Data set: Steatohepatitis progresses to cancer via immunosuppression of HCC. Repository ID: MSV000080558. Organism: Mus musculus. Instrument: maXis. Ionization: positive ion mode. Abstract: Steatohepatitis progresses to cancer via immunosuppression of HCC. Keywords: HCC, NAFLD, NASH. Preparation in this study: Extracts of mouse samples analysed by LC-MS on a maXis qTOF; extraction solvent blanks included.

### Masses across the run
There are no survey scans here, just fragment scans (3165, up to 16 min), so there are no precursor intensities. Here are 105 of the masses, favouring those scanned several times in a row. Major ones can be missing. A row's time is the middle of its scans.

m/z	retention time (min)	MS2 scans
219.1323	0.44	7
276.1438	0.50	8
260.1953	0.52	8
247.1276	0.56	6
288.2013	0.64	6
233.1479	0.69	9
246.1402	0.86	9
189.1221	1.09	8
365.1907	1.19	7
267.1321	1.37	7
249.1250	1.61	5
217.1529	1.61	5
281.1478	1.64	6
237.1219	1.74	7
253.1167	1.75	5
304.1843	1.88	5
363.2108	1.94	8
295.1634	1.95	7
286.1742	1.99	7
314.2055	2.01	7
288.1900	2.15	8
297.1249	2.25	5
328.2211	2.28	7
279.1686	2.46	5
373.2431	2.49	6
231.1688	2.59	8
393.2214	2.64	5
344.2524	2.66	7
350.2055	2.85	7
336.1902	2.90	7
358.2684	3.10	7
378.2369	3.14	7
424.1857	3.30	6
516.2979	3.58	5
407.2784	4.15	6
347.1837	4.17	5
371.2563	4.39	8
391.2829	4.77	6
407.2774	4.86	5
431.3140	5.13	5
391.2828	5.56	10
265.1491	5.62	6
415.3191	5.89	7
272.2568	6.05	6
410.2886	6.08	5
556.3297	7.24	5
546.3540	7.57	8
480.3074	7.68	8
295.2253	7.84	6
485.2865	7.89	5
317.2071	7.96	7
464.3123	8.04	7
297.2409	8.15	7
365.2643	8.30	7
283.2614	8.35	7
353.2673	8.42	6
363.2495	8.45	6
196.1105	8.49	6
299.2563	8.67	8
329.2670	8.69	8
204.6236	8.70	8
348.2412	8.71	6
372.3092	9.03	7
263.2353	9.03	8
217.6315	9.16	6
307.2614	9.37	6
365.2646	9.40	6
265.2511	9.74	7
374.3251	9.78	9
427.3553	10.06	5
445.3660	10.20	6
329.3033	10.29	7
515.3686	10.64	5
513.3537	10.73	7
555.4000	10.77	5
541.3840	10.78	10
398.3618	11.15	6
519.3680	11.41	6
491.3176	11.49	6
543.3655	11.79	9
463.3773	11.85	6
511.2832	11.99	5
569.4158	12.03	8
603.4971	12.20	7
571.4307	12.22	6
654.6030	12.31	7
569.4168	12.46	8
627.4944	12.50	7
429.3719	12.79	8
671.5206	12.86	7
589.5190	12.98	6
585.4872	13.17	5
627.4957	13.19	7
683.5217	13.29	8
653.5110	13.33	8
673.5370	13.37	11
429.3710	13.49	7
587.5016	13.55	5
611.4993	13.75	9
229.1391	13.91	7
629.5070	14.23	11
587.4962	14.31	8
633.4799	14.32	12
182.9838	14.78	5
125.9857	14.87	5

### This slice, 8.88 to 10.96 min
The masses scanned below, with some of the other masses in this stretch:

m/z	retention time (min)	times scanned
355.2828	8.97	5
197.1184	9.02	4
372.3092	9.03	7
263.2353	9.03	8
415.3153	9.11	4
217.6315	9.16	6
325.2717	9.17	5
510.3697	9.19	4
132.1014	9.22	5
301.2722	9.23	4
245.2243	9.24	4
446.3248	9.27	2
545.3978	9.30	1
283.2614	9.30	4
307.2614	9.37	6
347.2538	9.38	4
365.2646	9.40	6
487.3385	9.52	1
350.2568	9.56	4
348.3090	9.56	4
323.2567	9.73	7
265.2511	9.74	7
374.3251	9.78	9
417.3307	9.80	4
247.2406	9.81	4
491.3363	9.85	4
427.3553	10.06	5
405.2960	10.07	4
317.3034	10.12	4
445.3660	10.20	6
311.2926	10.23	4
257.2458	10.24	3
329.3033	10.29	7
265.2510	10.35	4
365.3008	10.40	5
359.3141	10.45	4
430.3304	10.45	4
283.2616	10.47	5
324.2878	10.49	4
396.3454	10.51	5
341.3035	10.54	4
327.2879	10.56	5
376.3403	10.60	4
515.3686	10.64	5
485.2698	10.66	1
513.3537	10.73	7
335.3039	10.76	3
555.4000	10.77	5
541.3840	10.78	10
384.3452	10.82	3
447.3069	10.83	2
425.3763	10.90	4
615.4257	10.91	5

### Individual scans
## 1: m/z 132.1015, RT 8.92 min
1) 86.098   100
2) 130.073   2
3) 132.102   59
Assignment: Ion formula probably C6H14NO2+. A better scan would help confirm this.

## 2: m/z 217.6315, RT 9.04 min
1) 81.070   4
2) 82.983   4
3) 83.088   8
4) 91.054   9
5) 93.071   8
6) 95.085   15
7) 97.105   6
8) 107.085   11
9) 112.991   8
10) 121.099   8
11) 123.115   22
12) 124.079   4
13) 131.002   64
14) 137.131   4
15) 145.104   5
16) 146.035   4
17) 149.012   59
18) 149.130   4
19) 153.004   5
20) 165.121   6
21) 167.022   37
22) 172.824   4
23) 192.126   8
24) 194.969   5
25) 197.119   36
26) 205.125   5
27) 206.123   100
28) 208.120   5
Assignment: No confident match or formula.

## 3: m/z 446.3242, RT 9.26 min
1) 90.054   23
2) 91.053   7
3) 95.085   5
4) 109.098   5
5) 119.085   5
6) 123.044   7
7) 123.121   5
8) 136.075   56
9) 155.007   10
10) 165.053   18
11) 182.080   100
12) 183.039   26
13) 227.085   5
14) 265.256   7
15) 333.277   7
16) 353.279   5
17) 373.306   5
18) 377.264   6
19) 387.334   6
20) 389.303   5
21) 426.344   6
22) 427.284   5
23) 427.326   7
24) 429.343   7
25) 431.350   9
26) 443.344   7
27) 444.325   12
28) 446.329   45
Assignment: Ion formula C27H44NO4+; adduct and structure open.

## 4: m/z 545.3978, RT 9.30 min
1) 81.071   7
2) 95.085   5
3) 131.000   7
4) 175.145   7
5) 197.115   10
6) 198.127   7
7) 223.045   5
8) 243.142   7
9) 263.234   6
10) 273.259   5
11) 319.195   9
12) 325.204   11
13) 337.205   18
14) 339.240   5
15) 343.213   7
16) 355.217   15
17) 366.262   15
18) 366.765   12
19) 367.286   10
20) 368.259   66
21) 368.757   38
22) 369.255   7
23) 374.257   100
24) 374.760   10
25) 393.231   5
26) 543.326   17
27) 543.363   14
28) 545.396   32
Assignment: Fragments with one fitting formula: 95.085 C7H11+, 81.071 C6H9+.

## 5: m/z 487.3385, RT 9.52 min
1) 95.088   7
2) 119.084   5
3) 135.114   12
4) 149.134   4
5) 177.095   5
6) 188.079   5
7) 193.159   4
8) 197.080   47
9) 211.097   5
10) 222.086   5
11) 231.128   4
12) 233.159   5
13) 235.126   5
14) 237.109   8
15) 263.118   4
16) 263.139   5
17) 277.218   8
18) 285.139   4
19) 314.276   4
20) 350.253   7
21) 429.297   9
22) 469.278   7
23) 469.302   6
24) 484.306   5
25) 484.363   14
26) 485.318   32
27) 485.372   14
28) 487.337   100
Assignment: Ion formula probably C30H47O5+. This spectrum alone may not be enough to confirm it.

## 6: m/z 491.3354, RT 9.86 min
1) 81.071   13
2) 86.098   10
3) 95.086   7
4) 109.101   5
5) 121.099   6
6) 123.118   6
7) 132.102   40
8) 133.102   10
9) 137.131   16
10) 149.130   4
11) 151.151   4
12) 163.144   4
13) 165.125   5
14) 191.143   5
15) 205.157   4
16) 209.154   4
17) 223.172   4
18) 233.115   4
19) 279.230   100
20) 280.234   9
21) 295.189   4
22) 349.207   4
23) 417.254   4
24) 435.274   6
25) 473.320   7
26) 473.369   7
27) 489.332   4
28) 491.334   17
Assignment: Fragments with one fitting formula: 137.131 C10H17+, 132.102 C6H14NO2+, 109.101 C8H13+, 95.086 C7H11+.

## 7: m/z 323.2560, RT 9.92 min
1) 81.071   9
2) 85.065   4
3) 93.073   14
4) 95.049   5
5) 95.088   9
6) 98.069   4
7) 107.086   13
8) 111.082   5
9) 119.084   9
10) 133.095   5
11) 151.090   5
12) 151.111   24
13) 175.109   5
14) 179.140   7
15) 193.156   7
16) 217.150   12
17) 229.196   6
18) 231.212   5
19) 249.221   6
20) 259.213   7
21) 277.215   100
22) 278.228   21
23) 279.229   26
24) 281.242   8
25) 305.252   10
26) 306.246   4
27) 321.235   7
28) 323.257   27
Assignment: Fragment formulas: 279.229 C18H31O2+, 277.215 C18H29O2+, 151.111 C10H15O+. Ion formula C20H35O3+; adduct and structure open. Likely class: Fatty Acyls.

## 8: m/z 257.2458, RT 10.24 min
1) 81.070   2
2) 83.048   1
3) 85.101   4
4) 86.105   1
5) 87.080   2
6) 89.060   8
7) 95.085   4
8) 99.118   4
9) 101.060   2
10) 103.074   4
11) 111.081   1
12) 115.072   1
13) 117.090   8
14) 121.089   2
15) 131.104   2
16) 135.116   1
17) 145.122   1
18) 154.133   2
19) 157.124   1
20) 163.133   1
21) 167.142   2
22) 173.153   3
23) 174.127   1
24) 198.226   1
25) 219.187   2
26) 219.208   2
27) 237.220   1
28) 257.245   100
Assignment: Ion formula C16H33O2+; adduct and structure open.
Structure candidates for C16H32O2 [M+H]+, most likely first:
33% Methyl pentadecanoate, CCCCCCCCCCCCCCC(=O)OC
4% Palmitic acid, CCCCCCCCCCCCCCCC(=O)O
4% Ethyl myristate, CCCCCCCCCCCCCC(=O)OCC
59% something else

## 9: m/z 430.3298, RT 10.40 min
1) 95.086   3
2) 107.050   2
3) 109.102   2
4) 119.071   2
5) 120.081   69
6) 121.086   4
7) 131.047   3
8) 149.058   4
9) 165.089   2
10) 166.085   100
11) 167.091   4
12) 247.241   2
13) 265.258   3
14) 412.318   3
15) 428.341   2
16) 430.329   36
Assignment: Assigned product ions: 166.085 C9H12NO2+, 120.081 C8H10N+. Likely formula C27H43NO3 ([M+H]+, ion C27H44NO3+). Likely class: Carboxylic acids and derivatives.

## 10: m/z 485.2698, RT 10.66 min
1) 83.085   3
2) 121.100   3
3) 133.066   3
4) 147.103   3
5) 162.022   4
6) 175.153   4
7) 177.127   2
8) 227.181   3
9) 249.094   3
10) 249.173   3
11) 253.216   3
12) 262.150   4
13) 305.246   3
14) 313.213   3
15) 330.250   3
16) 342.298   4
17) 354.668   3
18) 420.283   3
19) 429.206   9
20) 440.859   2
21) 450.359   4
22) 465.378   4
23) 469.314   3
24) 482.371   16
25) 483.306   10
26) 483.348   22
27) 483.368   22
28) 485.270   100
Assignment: Precursor loses C4H8 to 429.206. Fragments with one fitting formula: 83.085 C6H11+.

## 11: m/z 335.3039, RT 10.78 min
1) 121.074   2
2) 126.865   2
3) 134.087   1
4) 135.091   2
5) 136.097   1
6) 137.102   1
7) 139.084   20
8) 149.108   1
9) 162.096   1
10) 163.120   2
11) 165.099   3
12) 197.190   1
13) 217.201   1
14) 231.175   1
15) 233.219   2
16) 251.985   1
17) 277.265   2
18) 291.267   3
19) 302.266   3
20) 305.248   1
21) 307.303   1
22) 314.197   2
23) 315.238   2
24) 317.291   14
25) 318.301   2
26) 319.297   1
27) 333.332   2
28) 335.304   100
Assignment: Ion formula probably C21H39N2O+. A better scan would help confirm this.

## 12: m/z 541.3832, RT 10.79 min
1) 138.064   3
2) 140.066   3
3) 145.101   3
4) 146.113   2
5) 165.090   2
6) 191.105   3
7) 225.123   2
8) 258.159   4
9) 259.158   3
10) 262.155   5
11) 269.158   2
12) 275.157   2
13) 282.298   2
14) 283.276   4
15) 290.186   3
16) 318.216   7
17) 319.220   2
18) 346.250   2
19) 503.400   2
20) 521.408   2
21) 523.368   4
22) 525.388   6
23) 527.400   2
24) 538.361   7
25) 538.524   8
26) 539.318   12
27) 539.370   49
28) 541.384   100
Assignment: Ion formula probably C34H53O5+. A better scan would help confirm this.

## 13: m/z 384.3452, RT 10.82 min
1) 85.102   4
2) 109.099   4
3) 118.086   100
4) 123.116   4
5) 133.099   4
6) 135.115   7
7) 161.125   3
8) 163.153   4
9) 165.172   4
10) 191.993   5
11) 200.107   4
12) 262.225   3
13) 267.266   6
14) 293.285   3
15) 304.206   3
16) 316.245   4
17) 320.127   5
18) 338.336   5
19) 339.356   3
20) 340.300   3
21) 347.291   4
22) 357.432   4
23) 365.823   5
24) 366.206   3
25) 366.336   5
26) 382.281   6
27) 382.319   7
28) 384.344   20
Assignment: Assigned product ions: 267.266 C18H35O+, 118.086 C5H12NO2+. Tentatively N-Stearoyl valine, CCCCCCCCCCCCCCCCCC(=O)NC(C(=O)O)C(C)C or a related isomer (C23H45NO3, [M+H]+). Likely class: Carboxylic acids and derivatives.
Structure candidates for C23H45NO3 [M+H]+, most likely first:
14% N-Stearoyl valine, CCCCCCCCCCCCCCCCCC(=O)NC(C(=O)O)C(C)C
7% 2-(octadecanoylamino)pentanoic acid, CCCCCCCCCCCCCCCCCC(=O)NC(CCC)C(=O)O
79% something else

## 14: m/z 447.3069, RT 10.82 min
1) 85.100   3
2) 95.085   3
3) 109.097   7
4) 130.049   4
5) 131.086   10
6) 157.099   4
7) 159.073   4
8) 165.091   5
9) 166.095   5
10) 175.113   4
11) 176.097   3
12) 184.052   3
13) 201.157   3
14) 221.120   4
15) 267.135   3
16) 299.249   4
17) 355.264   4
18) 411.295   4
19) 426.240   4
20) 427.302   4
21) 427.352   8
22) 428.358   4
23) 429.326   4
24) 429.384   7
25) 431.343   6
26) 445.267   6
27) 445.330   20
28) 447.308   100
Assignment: Ion formula probably C27H43O5+. A better scan would help confirm this.

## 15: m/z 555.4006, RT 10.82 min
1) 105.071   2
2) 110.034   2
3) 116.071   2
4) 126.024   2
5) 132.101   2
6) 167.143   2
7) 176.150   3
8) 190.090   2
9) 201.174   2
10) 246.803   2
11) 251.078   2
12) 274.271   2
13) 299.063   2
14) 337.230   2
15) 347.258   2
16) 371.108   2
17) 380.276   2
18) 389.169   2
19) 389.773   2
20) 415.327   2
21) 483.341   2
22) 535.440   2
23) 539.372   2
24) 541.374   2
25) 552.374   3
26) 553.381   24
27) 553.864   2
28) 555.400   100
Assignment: Ion formula probably C35H55O5+. A better scan would help confirm this.

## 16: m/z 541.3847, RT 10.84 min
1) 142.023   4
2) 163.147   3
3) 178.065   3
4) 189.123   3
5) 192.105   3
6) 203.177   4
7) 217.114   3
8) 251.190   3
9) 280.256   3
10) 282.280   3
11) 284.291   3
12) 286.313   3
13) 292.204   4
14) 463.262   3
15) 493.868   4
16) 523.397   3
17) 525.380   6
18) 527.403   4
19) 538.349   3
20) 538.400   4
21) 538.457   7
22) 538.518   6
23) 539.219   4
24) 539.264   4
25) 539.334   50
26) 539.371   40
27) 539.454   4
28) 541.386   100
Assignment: Ion formula probably C34H53O5+. A better scan would help confirm this.

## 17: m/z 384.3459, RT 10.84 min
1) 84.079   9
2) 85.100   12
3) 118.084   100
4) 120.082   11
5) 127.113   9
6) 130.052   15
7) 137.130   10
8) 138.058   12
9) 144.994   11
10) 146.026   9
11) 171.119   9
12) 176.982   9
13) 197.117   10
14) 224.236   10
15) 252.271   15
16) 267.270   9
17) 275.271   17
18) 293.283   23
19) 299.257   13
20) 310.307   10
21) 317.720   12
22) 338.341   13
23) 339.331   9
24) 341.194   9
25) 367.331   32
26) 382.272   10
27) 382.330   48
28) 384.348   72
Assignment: Precursor loses CH2O2 to 338.341, C3H9NO2 to 293.283. Fragments: 293.283 C20H37O+, 275.271 C20H35+. Ion formula C23H46NO3+; adduct and structure open.

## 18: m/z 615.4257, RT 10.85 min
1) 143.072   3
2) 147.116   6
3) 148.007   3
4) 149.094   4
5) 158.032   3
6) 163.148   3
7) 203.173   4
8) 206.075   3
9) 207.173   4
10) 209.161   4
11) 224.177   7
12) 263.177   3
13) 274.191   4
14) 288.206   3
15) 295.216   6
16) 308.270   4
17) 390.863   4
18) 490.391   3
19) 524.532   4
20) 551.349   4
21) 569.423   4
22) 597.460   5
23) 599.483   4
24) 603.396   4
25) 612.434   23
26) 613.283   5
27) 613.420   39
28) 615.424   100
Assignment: Precursor loses CH2O2 to 569.423. Fragments with one fitting formula: 163.148 C12H19+.

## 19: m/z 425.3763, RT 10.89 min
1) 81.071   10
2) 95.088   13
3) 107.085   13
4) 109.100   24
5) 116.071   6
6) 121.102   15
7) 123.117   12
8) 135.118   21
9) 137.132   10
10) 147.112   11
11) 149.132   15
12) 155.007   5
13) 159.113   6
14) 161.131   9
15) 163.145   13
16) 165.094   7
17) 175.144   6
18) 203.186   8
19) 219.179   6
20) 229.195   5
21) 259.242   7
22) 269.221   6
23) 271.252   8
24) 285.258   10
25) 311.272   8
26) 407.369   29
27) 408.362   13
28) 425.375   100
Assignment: Ion formula C30H49O+; adduct and structure open.

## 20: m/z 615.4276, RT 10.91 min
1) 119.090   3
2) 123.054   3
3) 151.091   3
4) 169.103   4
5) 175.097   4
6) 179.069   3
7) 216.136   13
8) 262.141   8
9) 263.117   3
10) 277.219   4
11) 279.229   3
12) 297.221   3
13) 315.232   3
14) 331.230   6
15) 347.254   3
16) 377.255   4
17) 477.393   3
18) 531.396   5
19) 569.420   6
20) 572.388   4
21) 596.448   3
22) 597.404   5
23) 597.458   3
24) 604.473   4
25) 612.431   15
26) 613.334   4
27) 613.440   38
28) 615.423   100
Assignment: Precursor loses CH2O2 to 569.420.

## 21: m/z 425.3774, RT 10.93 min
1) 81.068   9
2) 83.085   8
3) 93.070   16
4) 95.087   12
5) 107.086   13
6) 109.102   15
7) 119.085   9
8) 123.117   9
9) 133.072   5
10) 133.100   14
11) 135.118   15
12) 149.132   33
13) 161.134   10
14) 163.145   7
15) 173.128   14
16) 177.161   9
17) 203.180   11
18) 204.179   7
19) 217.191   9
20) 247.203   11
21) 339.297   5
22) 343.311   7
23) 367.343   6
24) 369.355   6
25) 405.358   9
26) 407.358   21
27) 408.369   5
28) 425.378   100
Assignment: Ion formula C30H49O+; adduct and structure open.

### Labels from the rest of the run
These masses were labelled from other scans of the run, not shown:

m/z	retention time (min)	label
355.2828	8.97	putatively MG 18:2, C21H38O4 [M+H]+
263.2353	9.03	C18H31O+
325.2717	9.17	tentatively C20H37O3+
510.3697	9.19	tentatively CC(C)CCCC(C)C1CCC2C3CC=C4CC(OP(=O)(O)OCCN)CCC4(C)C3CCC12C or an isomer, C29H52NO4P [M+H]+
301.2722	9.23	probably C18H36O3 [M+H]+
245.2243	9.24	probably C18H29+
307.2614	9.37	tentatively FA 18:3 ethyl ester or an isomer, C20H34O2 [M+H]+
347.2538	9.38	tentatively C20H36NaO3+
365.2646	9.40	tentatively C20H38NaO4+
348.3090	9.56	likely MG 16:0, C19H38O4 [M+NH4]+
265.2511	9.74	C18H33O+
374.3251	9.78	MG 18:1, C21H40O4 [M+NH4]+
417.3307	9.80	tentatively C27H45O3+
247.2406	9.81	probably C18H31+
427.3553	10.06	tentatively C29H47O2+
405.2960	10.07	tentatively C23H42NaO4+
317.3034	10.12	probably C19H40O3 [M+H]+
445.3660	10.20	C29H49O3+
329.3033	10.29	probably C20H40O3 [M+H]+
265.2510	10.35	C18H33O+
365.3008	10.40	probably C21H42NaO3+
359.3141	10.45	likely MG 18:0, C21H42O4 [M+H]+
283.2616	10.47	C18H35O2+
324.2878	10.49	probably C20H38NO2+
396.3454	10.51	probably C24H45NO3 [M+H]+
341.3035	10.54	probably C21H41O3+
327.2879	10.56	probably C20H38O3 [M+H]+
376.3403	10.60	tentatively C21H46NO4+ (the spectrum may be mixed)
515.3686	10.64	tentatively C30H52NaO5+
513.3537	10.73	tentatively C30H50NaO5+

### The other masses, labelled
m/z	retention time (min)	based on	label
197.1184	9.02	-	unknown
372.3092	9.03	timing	probably [M+NH4]+ of the molecule that gives 355.2828 (putatively MG 18:2)
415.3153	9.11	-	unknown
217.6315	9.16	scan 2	unknown
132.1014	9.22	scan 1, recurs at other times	tentatively C6H14NO2+ (perhaps background, or a peak's tail)
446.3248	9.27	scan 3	C27H44NO4+
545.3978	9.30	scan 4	unknown
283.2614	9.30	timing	probably [M+H-H2O]+ of the molecule that gives 301.2722 (C18H36O3)
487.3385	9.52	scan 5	tentatively C30H47O5+
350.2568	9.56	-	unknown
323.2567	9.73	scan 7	C20H35O3+
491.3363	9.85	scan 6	unknown
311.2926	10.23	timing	probably [M+H-H2O]+ of the molecule that gives 329.3033 (C20H40O3)
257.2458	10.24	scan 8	C16H33O2+
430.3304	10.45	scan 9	probably C27H43NO3 [M+H]+
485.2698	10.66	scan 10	unknown
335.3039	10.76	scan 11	tentatively C21H39N2O+
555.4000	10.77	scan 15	tentatively C35H55O5+
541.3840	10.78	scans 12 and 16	tentatively C34H53O5+
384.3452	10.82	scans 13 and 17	tentatively N-Stearoyl valine or an isomer, C23H45NO3 [M+H]+
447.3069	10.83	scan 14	tentatively C27H43O5+
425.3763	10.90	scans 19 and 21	probably C30H49O+
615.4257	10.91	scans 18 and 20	unknown

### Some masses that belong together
- At 8.97 min, 2 masses probably come from one molecule, putatively MG 18:2 (C21H38O4): 355.2828 [M+H]+ and 372.3092 [M+NH4]+.
- At 9.23 min, 2 masses probably come from one molecule, C18H36O3: 301.2722 [M+H]+ and 283.2614 [M+H-H2O]+.
- At 10.29 min, 2 masses probably come from one molecule, C20H40O3: 329.3033 [M+H]+ and 311.2926 [M+H-H2O]+.